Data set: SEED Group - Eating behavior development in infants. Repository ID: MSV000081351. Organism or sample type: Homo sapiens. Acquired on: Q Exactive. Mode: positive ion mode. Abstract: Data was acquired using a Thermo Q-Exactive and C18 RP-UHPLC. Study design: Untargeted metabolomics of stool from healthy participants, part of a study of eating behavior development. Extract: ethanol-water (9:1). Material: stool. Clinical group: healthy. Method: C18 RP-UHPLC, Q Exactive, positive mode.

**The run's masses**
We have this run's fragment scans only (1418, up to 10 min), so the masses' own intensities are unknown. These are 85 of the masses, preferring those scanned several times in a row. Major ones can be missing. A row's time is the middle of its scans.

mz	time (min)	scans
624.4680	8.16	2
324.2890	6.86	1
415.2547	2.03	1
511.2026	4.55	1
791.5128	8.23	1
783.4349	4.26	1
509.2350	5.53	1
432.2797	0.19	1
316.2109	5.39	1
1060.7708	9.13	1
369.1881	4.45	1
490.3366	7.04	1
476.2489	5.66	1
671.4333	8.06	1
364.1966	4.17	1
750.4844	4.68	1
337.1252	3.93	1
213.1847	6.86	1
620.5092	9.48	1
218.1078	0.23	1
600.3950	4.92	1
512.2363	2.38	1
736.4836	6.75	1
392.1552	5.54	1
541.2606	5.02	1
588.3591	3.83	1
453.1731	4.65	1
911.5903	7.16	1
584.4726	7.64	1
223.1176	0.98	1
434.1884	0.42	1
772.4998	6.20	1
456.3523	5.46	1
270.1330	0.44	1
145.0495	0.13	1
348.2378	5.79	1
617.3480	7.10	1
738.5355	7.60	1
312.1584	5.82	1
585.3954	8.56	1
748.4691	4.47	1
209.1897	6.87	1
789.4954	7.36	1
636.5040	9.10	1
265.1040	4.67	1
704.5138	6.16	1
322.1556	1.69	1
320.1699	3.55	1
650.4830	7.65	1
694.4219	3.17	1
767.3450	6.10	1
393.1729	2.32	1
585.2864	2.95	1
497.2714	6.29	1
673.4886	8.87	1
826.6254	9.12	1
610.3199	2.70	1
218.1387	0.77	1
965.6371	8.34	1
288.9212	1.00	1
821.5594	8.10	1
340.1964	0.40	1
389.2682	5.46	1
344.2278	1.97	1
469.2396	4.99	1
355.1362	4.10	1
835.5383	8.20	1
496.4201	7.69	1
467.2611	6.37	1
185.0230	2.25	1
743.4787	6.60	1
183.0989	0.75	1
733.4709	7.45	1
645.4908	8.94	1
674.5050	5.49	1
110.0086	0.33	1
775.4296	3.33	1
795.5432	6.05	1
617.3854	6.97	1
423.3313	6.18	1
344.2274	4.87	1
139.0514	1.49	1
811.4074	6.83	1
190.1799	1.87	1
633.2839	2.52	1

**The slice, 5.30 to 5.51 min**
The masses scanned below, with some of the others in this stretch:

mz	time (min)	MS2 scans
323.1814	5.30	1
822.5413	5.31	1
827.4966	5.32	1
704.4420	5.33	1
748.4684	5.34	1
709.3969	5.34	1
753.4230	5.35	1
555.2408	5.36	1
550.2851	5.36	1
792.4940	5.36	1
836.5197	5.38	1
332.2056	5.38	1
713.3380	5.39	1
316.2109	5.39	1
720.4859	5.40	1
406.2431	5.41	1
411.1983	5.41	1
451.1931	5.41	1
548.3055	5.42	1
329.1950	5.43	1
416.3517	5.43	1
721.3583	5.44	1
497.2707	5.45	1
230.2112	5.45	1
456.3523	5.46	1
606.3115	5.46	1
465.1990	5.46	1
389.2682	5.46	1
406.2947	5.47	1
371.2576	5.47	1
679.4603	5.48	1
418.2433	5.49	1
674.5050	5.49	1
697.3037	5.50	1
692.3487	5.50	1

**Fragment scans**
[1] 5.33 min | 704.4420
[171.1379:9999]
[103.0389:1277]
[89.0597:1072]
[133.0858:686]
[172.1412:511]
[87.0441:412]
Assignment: Tentatively CCCCCCCC(=O)OCCOCCOCCOCCOCCOCCOCCOCCOCCOCCOCCOCC(=O)O (C32H62O15, [M+NH4]+). (p = 0.54).
Peak assignments:
- 87.0441 = C4H7O2+
- 89.0597 = C4H9O2+
- 103.0389 = C4H7O3+
- 171.1379 = C10H19O2+
Structure candidates for C32H62O15 [M+NH4]+, most likely first:
- CCCCCCCC(=O)OCCOCCOCCOCCOCCOCCOCCOCCOCCOCCOCCOCC(=O)O, p=54%
- CCCCCCCC(=O)OCCOC(=O)COCCOCCOCCOCCOCCOCCOCCOCCOCCOCCO (in silico), p=3%
- something else, p=43%

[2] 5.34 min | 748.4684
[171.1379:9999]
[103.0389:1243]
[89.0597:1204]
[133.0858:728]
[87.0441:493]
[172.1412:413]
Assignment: Likely formula C34H66O16 ([M+NH4]+, ion C34H70NO16+). (p = 0.99).
Peak assignments:
- 87.0441 = C4H7O2+
- 89.0597 = C4H9O2+
- 103.0389 = C4H7O3+
- 171.1379 = C10H19O2+
Structure candidates for C34H66O16 [M+NH4]+, most likely first:
- CCCCCCCC(=O)OCCOCCOCCOCCOCCOCCOCCOCCOCCOCCOCCOCCOCC(=O)O, p=46%
- something else, p=54%

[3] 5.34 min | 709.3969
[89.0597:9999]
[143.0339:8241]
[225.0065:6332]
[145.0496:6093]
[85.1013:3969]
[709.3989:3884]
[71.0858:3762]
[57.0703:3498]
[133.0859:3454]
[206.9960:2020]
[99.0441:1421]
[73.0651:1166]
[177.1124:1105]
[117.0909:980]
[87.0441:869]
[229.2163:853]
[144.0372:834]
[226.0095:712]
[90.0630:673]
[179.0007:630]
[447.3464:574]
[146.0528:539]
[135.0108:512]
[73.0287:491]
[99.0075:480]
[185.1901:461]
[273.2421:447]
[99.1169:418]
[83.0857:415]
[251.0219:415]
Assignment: Elutes with scan 1, and the two masses fit one molecule, C32H62O15, as [M+NH4]+ there and [M+Na]+ here. So this ion is probably C32H62NaO15+.
Peak assignments:
- 57.0703 = C4H9+
- 71.0858 = C5H11+
- 73.0287 = C3H5O2+
- 73.0651 = C4H9O+
- 83.0857 = C6H11+
- 85.1013 = C6H13+
- 87.0441 = C4H7O2+
- 89.0597 = C4H9O2+
- 99.0075 = C4H3O3+
- 99.0441 = C5H7O2+
- 99.1169 = C7H15+
- 117.0909 = C6H13O2+
- 143.0339 = C6H7O4+
- 145.0496 = C6H9O4+
- 177.1124 = C8H17O4+
- 185.1901 = C12H25O+
- 229.2163 = C14H29O2+
- 273.2421 = C16H33O3+
- 447.3464 = C26H48NaO4+
- 709.3989 = precursor

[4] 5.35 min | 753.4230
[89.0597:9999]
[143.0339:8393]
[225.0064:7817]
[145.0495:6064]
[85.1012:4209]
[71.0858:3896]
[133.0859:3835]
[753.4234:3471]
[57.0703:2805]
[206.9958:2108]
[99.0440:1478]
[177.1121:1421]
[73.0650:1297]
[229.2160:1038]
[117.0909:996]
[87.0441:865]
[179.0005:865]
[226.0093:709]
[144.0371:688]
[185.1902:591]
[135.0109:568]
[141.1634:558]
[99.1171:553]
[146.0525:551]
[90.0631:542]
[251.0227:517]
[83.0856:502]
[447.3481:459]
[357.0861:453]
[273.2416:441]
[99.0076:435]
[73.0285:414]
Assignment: Comes out with scan 2, and together they fit one molecule, C34H66O16, as [M+NH4]+ there and [M+Na]+ here. The ion is then C34H66NaO16+.
Peak assignments:
- 57.0703 = C4H9+
- 71.0858 = C5H11+
- 73.0285 = C3H5O2+
- 73.0650 = C4H9O+
- 83.0856 = C6H11+
- 85.1012 = C6H13+
- 87.0441 = C4H7O2+
- 89.0597 = C4H9O2+
- 99.0076 = C4H3O3+
- 99.0440 = C5H7O2+
- 99.1171 = C7H15+
- 117.0909 = C6H13O2+
- 141.1634 = C10H21+
- 143.0339 = C6H7O4+
- 145.0495 = C6H9O4+
- 177.1121 = C8H17O4+
- 185.1902 = C12H25O+
- 229.2160 = C14H29O2+
- 273.2416 = C16H33O3+
- 753.4234 = precursor

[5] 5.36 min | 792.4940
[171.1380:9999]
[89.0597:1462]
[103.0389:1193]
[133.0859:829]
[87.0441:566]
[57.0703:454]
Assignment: Likely formula C36H70O17 ([M+NH4]+, ion C36H74NO17+). (p = 0.95).
Peak assignments:
- 57.0703 = C4H9+
- 87.0441 = C4H7O2+
- 89.0597 = C4H9O2+
- 103.0389 = C4H7O3+
- 171.1380 = C10H19O2+

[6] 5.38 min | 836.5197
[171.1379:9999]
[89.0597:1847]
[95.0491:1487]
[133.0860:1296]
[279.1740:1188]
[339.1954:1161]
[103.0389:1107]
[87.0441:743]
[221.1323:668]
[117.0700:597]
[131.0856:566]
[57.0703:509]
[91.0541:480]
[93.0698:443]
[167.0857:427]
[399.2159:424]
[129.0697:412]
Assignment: Likely formula C38H74O18 ([M+NH4]+, ion C38H78NO18+). (p = 0.90).
Peak assignments:
- 57.0703 = C4H9+
- 87.0441 = C4H7O2+
- 89.0597 = C4H9O2+
- 91.0541 = C7H7+
- 93.0698 = C7H9+
- 95.0491 = C6H7O+
- 103.0389 = C4H7O3+
- 117.0700 = C9H9+
- 129.0697 = C10H9+
- 131.0856 = C10H11+
- 167.0857 = C13H11+
- 171.1379 = C10H19O2+
- 221.1323 = C17H17+
- 279.1740 = C20H23O+
- 339.1954 = C22H27O3+
- 399.2159 = C24H31O5+
Structure candidates for C38H74O18 [M+NH4]+, most likely first:
- CCCCCCCC(=O)OCCOCCOCCOCCOCCOCCOCCOCCOCCOCCOCCOCCOCCOCCOCC(=O)O (in silico), p=9%
- CC(C)(C)OC(=O)COCCOCCOCCOCCOCCOCCOCCOCCOCCOCCOCCOCCOCCOCC(=O)OC(C)(C)C, p=4%
- CCCCC(CC)C(=O)OCCOCCOCCOCCOCCOCCOCCOCCOCCOCCOCCOCCOCCOCCOCC(=O)O (in silico), p=3%
- something else, p=84%

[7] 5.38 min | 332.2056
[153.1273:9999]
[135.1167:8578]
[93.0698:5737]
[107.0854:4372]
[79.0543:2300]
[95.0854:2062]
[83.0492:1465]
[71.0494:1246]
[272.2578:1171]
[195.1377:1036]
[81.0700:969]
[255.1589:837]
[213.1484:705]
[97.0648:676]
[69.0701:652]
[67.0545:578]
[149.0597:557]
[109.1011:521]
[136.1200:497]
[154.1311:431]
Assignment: Likely formula C16H26O6 ([M+NH4]+, ion C16H30NO6+). (p = 0.97).
Peak assignments:
- 67.0545 = C5H7+
- 69.0701 = C5H9+
- 71.0494 = C4H7O+
- 79.0543 = C6H7+
- 81.0700 = C6H9+
- 83.0492 = C5H7O+
- 93.0698 = C7H9+
- 95.0854 = C7H11+
- 97.0648 = C6H9O+
- 107.0854 = C8H11+
- 109.1011 = C8H13+
- 135.1167 = C10H15+
- 149.0597 = C9H9O2+
- 153.1273 = C10H17O+
- 195.1377 = C12H19O2+
- 213.1484 = C12H21O3+
- 255.1589 = C14H23O4+ (loss of C2H7NO2)

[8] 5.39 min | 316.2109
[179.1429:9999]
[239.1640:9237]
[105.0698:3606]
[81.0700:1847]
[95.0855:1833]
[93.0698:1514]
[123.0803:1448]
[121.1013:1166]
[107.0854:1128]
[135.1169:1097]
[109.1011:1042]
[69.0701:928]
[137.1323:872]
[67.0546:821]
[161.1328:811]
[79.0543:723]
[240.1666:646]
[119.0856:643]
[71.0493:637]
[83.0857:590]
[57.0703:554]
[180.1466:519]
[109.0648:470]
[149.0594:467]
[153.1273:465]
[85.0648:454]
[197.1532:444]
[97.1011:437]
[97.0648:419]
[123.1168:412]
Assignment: Likely formula C16H26O5 ([M+NH4]+, ion C16H30NO5+). (p = 0.97).
Peak assignments:
- 57.0703 = C4H9+
- 67.0546 = C5H7+
- 69.0701 = C5H9+
- 71.0493 = C4H7O+
- 79.0543 = C6H7+
- 81.0700 = C6H9+
- 83.0857 = C6H11+
- 85.0648 = C5H9O+
- 93.0698 = C7H9+
- 95.0855 = C7H11+
- 97.0648 = C6H9O+
- 97.1011 = C7H13+
- 105.0698 = C8H9+
- 107.0854 = C8H11+
- 109.0648 = C7H9O+
- 109.1011 = C8H13+
- 119.0856 = C9H11+
- 121.1013 = C9H13+
- 123.0803 = C8H11O+
- 123.1168 = C9H15+
- 135.1169 = C10H15+
- 137.1323 = C10H17+
- 149.0594 = C9H9O2+
- 153.1273 = C10H17O+
- 161.1328 = C12H17+
- 179.1429 = C12H19O+
- 197.1532 = C12H21O2+
- 239.1640 = C14H23O3+ (loss of C2H7NO2)

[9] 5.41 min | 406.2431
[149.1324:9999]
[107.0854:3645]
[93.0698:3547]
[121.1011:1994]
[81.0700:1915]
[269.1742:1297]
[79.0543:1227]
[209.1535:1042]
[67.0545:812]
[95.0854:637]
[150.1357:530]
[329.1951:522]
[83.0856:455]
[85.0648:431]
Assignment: Likely formula C19H32O8 ([M+NH4]+, ion C19H36NO8+). (p = 1.00).
Peak assignments:
- 67.0545 = C5H7+
- 79.0543 = C6H7+
- 81.0700 = C6H9+
- 83.0856 = C6H11+
- 85.0648 = C5H9O+
- 93.0698 = C7H9+
- 95.0854 = C7H11+
- 107.0854 = C8H11+
- 121.1011 = C9H13+
- 149.1324 = C11H17+
- 209.1535 = C13H21O2+
- 269.1742 = C15H25O4+
- 329.1951 = C17H29O6+ (loss of C2H7NO2)

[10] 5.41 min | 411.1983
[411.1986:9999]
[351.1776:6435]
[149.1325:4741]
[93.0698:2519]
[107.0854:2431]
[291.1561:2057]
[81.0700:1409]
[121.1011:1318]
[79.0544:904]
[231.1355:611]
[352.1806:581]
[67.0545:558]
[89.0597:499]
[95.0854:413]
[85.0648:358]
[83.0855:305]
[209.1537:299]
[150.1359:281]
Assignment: Elutes with scan 9, and together they fit one molecule, C19H32O8, as [M+NH4]+ there and [M+Na]+ here. So this ion is probably C19H32NaO8+.
Peak assignments:
- 67.0545 = C5H7+
- 79.0544 = C6H7+
- 81.0700 = C6H9+
- 83.0855 = C6H11+
- 85.0648 = C5H9O+
- 89.0597 = C4H9O2+
- 93.0698 = C7H9+
- 95.0854 = C7H11+
- 107.0854 = C8H11+
- 121.1011 = C9H13+
- 149.1325 = C11H17+
- 209.1537 = C13H21O2+
- 231.1355 = C13H20NaO2+
- 291.1561 = C15H24NaO4+
- 351.1776 = C17H28NaO6+ (loss of C2H4O2)
- 411.1986 = precursor

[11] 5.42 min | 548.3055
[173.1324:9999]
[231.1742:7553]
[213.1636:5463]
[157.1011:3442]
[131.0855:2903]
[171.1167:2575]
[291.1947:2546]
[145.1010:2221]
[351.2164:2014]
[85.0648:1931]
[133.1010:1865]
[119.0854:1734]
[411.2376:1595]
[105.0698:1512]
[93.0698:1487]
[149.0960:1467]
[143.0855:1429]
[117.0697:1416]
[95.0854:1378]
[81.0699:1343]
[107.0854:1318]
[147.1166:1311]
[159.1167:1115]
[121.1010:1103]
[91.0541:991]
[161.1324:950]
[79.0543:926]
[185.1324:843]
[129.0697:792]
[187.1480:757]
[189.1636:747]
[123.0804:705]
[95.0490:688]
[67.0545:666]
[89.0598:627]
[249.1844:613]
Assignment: Likely formula C26H42O11 ([M+NH4]+, ion C26H46NO11+). (p = 0.95).
Peak assignments:
- 67.0545 = C5H7+
- 79.0543 = C6H7+
- 81.0699 = C6H9+
- 85.0648 = C5H9O+
- 89.0598 = C4H9O2+
- 91.0541 = C7H7+
- 93.0698 = C7H9+
- 95.0490 = C6H7O+
- 95.0854 = C7H11+
- 105.0698 = C8H9+
- 107.0854 = C8H11+
- 117.0697 = C9H9+
- 119.0854 = C9H11+
- 121.1010 = C9H13+
- 123.0804 = C8H11O+
- 129.0697 = C10H9+
- 131.0855 = C10H11+
- 143.0855 = C11H11+
- 145.1010 = C11H13+
- 147.1166 = C11H15+
- 149.0960 = C10H13O+
- 157.1011 = C12H13+
- 159.1167 = C12H15+
- 161.1324 = C12H17+
- 171.1167 = C13H15+
- 173.1324 = C13H17+
- 185.1324 = C14H17+
- 187.1480 = C14H19+
- 189.1636 = C14H21+
- 213.1636 = C16H21+
- 231.1742 = C16H23O+
- 249.1844 = C16H25O2+
- 291.1947 = C18H27O3+
- 351.2164 = C20H31O5+
- 411.2376 = C22H35O7+

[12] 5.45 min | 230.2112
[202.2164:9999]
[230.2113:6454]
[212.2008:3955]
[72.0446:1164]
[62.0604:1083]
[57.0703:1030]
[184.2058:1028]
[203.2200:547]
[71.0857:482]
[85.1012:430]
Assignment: Likely formula C13H27NO2 ([M+H]+, ion C13H28NO2+). (p = 0.96).
Peak assignments:
- 57.0703 = C4H9+
- 62.0604 = C2H8NO+
- 71.0857 = C5H11+
- 72.0446 = C3H6NO+
- 85.1012 = C6H13+
- 184.2058 = C12H26N+ (loss of CH2O2)
- 202.2164 = C12H28NO+ (loss of CO)
- 212.2008 = C13H26NO+ (loss of H2O)
- 230.2113 = precursor

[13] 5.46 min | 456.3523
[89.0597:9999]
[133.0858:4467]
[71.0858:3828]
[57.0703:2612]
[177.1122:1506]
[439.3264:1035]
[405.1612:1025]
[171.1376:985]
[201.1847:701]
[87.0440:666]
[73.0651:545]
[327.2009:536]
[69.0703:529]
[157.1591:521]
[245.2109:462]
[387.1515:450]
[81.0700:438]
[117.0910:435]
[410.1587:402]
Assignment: Likely formula C22H46O8 ([M+NH4]+, ion C22H50NO8+). (p = 0.97). Class: Organooxygen compounds.
Peak assignments:
- 57.0703 = C4H9+
- 69.0703 = C5H9+
- 71.0858 = C5H11+
- 73.0651 = C4H9O+
- 81.0700 = C6H9+
- 87.0440 = C4H7O2+
- 89.0597 = C4H9O2+
- 117.0910 = C6H13O2+
- 157.1591 = C10H21O+
- 171.1376 = C10H19O2+
- 177.1122 = C8H17O4+
- 201.1847 = C12H25O2+
- 245.2109 = C14H29O3+
- 327.2009 = C14H31O8+
- 439.3264 = C22H47O8+ (loss of NH3)
Structure candidates for C22H46O8 [M+NH4]+, most likely first:
- CCCCCCCCOCCOCCOCCOCCOCCOCCOCCO, p=37%
- CCCCC(CC)COCCOCCOCCOCCOCCOCCOCCO, p=6%
- something else, p=57%

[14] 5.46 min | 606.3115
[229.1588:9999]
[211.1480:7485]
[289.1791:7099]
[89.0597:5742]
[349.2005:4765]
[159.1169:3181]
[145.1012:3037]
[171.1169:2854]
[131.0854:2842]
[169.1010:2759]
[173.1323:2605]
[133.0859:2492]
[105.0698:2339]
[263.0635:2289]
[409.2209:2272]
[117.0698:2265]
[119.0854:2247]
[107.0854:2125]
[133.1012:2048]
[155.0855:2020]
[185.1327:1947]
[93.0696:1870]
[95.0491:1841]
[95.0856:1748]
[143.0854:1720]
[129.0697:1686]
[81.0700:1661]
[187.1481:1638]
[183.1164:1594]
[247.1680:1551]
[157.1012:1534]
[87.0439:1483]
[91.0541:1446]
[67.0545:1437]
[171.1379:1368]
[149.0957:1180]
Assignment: Composition C28H48NO13+; not identified further. (p = 0.98).
Peak assignments:
- 67.0545 = C5H7+
- 81.0700 = C6H9+
- 87.0439 = C4H7O2+
- 89.0597 = C4H9O2+
- 91.0541 = C7H7+
- 93.0696 = C7H9+
- 95.0491 = C6H7O+
- 95.0856 = C7H11+
- 105.0698 = C8H9+
- 107.0854 = C8H11+
- 117.0698 = C9H9+
- 119.0854 = C9H11+
- 129.0697 = C10H9+
- 131.0854 = C10H11+
- 143.0854 = C11H11+
- 145.1012 = C11H13+
- 149.0957 = C10H13O+
- 155.0855 = C12H11+
- 157.1012 = C12H13+
- 159.1169 = C12H15+
- 169.1010 = C13H13+
- 171.1169 = C13H15+
- 171.1379 = C10H19O2+
- 173.1323 = C13H17+
- 183.1164 = C14H15+
- 185.1327 = C14H17+
- 187.1481 = C14H19+
- 211.1480 = C16H19+
- 229.1588 = C16H21O+
- 247.1680 = C16H23O2+
- 263.0635 = C9H13NO8+•
- 289.1791 = C18H25O3+
- 349.2005 = C20H29O5+
- 409.2209 = C22H33O7+

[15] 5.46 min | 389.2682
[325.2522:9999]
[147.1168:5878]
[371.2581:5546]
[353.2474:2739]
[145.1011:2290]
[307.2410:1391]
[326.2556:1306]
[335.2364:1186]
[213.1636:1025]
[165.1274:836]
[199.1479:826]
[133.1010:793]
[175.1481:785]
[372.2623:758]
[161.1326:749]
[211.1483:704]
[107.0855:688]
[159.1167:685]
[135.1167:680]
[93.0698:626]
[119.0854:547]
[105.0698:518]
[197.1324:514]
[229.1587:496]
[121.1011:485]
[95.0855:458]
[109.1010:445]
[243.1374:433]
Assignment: Composition C24H37O4+; not identified further. (p = 1.00).
Peak assignments:
- 93.0698 = C7H9+
- 95.0855 = C7H11+
- 105.0698 = C8H9+
- 107.0855 = C8H11+
- 109.1010 = C8H13+
- 119.0854 = C9H11+
- 121.1011 = C9H13+
- 135.1167 = C10H15+
- 145.1011 = C11H13+
- 147.1168 = C11H15+
- 159.1167 = C12H15+
- 161.1326 = C12H17+
- 165.1274 = C11H17O+
- 175.1481 = C13H19+
- 197.1324 = C15H17+
- 199.1479 = C15H19+
- 211.1483 = C16H19+
- 213.1636 = C16H21+
- 229.1587 = C16H21O+
- 243.1374 = C16H19O2+
- 307.2410 = C23H31+
- 325.2522 = C23H33O+ (loss of CH2O2 + H2O)
- 335.2364 = C24H31O+ (loss of 3 H2O)
- 353.2474 = C24H33O2+ (loss of 2 H2O)
- 371.2581 = C24H35O3+ (loss of H2O)

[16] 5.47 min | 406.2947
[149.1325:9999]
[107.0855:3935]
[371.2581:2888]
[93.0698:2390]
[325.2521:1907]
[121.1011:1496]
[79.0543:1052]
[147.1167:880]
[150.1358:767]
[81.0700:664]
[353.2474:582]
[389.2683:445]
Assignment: Composition C24H40NO4+; not identified further. (p = 1.00).
Peak assignments:
- 79.0543 = C6H7+
- 81.0700 = C6H9+
- 93.0698 = C7H9+
- 107.0855 = C8H11+
- 121.1011 = C9H13+
- 147.1167 = C11H15+
- 149.1325 = C11H17+
- 325.2521 = C23H33O+
- 353.2474 = C24H33O2+ (loss of 2 H2O + NH3)
- 371.2581 = C24H35O3+ (loss of H2O + NH3)
- 389.2683 = C24H37O4+ (loss of NH3)

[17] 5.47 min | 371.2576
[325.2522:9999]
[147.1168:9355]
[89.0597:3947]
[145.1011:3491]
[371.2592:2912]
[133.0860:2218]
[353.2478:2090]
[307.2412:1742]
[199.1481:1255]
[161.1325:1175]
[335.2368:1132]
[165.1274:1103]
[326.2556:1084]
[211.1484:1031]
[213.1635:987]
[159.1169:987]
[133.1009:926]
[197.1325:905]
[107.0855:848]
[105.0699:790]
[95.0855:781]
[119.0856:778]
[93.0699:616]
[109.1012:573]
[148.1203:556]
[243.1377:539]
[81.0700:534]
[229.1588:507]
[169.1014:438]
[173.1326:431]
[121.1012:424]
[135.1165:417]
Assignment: Composition C24H35O3+; not identified further. Possibly formed in the source. (p = 1.00).
Peak assignments:
- 81.0700 = C6H9+
- 93.0699 = C7H9+
- 95.0855 = C7H11+
- 105.0699 = C8H9+
- 107.0855 = C8H11+
- 109.1012 = C8H13+
- 119.0856 = C9H11+
- 121.1012 = C9H13+
- 135.1165 = C10H15+
- 145.1011 = C11H13+
- 147.1168 = C11H15+
- 159.1169 = C12H15+
- 161.1325 = C12H17+
- 165.1274 = C11H17O+
- 169.1014 = C13H13+
- 173.1326 = C13H17+
- 197.1325 = C15H17+
- 199.1481 = C15H19+
- 211.1484 = C16H19+
- 213.1635 = C16H21+
- 229.1588 = C16H21O+
- 243.1377 = C16H19O2+
- 307.2412 = C23H31+ (loss of CH2O2 + H2O)
- 325.2522 = C23H33O+ (loss of CH2O2)
- 335.2368 = C24H31O+ (loss of 2 H2O)
- 353.2478 = C24H33O2+ (loss of H2O)
- 371.2592 = precursor

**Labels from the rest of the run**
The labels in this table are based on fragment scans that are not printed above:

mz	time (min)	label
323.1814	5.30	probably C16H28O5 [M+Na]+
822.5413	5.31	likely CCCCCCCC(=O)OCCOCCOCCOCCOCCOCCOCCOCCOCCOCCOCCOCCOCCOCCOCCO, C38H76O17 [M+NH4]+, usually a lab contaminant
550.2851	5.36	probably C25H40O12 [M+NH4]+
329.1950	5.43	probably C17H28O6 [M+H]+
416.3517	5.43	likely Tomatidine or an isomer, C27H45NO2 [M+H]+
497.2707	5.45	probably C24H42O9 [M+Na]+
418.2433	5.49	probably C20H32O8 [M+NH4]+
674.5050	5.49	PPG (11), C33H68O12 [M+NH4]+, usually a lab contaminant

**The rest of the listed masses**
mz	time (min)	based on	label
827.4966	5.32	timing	probably [M+Na]+ of the molecule that gives 822.5413 (C38H76O17), usually a lab contaminant
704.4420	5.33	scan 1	tentatively CCCCCCCC(=O)OCCOCCOCCOCCOCCOCCOCCOCCOCCOCCOCCOCC(=O)O, C32H62O15 [M+NH4]+, usually a lab contaminant
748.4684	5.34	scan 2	probably C34H66O16 [M+NH4]+
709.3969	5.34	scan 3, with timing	probably [M+Na]+ of the molecule that gives 704.4420 (C32H62O15), usually a lab contaminant
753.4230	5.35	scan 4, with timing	probably [M+Na]+ of the molecule that gives 748.4684 (C34H66O16)
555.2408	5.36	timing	probably [M+Na]+ of the molecule that gives 550.2851 (C25H40O12)
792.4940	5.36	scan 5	probably C36H70O17 [M+NH4]+
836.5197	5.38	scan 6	probably C38H74O18 [M+NH4]+
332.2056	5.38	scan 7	probably C16H26O6 [M+NH4]+
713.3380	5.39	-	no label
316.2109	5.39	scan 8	probably C16H26O5 [M+NH4]+
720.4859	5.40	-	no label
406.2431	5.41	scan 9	probably C19H32O8 [M+NH4]+
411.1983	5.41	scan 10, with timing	probably [M+Na]+ of the molecule that gives 406.2431 (C19H32O8)
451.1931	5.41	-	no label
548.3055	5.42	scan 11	probably C26H42O11 [M+NH4]+
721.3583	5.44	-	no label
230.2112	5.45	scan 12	probably C13H27NO2 [M+H]+
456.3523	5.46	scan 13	probably C22H46O8 [M+NH4]+
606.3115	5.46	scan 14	C28H48NO13+
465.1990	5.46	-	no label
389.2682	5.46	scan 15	C24H37O4+
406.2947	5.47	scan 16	C24H40NO4+
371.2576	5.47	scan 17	C24H35O3+
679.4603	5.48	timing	probably [M+Na]+ of the molecule that gives 674.5050 (PPG (11)), usually a lab contaminant
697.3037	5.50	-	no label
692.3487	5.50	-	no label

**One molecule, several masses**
- At 5.31 min, 2 masses probably come from one molecule, likely CCCCCCCC(=O)OCCOCCOCCOCCOCCOCCOCCOCCOCCOCCOCCOCCOCCOCCOCCO (C38H76O17), usually a lab contaminant: 822.5413 [M+NH4]+ and 827.4966 [M+Na]+.
- At 5.33 min, 2 masses probably come from one molecule, tentatively CCCCCCCC(=O)OCCOCCOCCOCCOCCOCCOCCOCCOCCOCCOCCOCC(=O)O (C32H62O15), usually a lab contaminant: 704.4420 [M+NH4]+ and 709.3969 [M+Na]+.
- At 5.34 min, 2 masses probably come from one molecule, C34H66O16: 748.4684 [M+NH4]+ and 753.4230 [M+Na]+.
- At 5.36 min, 2 masses probably come from one molecule, C25H40O12: 550.2851 [M+NH4]+ and 555.2408 [M+Na]+.
- At 5.41 min, 2 masses probably come from one molecule, C19H32O8: 406.2431 [M+NH4]+ and 411.1983 [M+Na]+.
- At 5.49 min, 2 masses probably come from one molecule, PPG (11) (C33H68O12), usually a lab contaminant: 674.5050 [M+NH4]+ and 679.4603 [M+Na]+.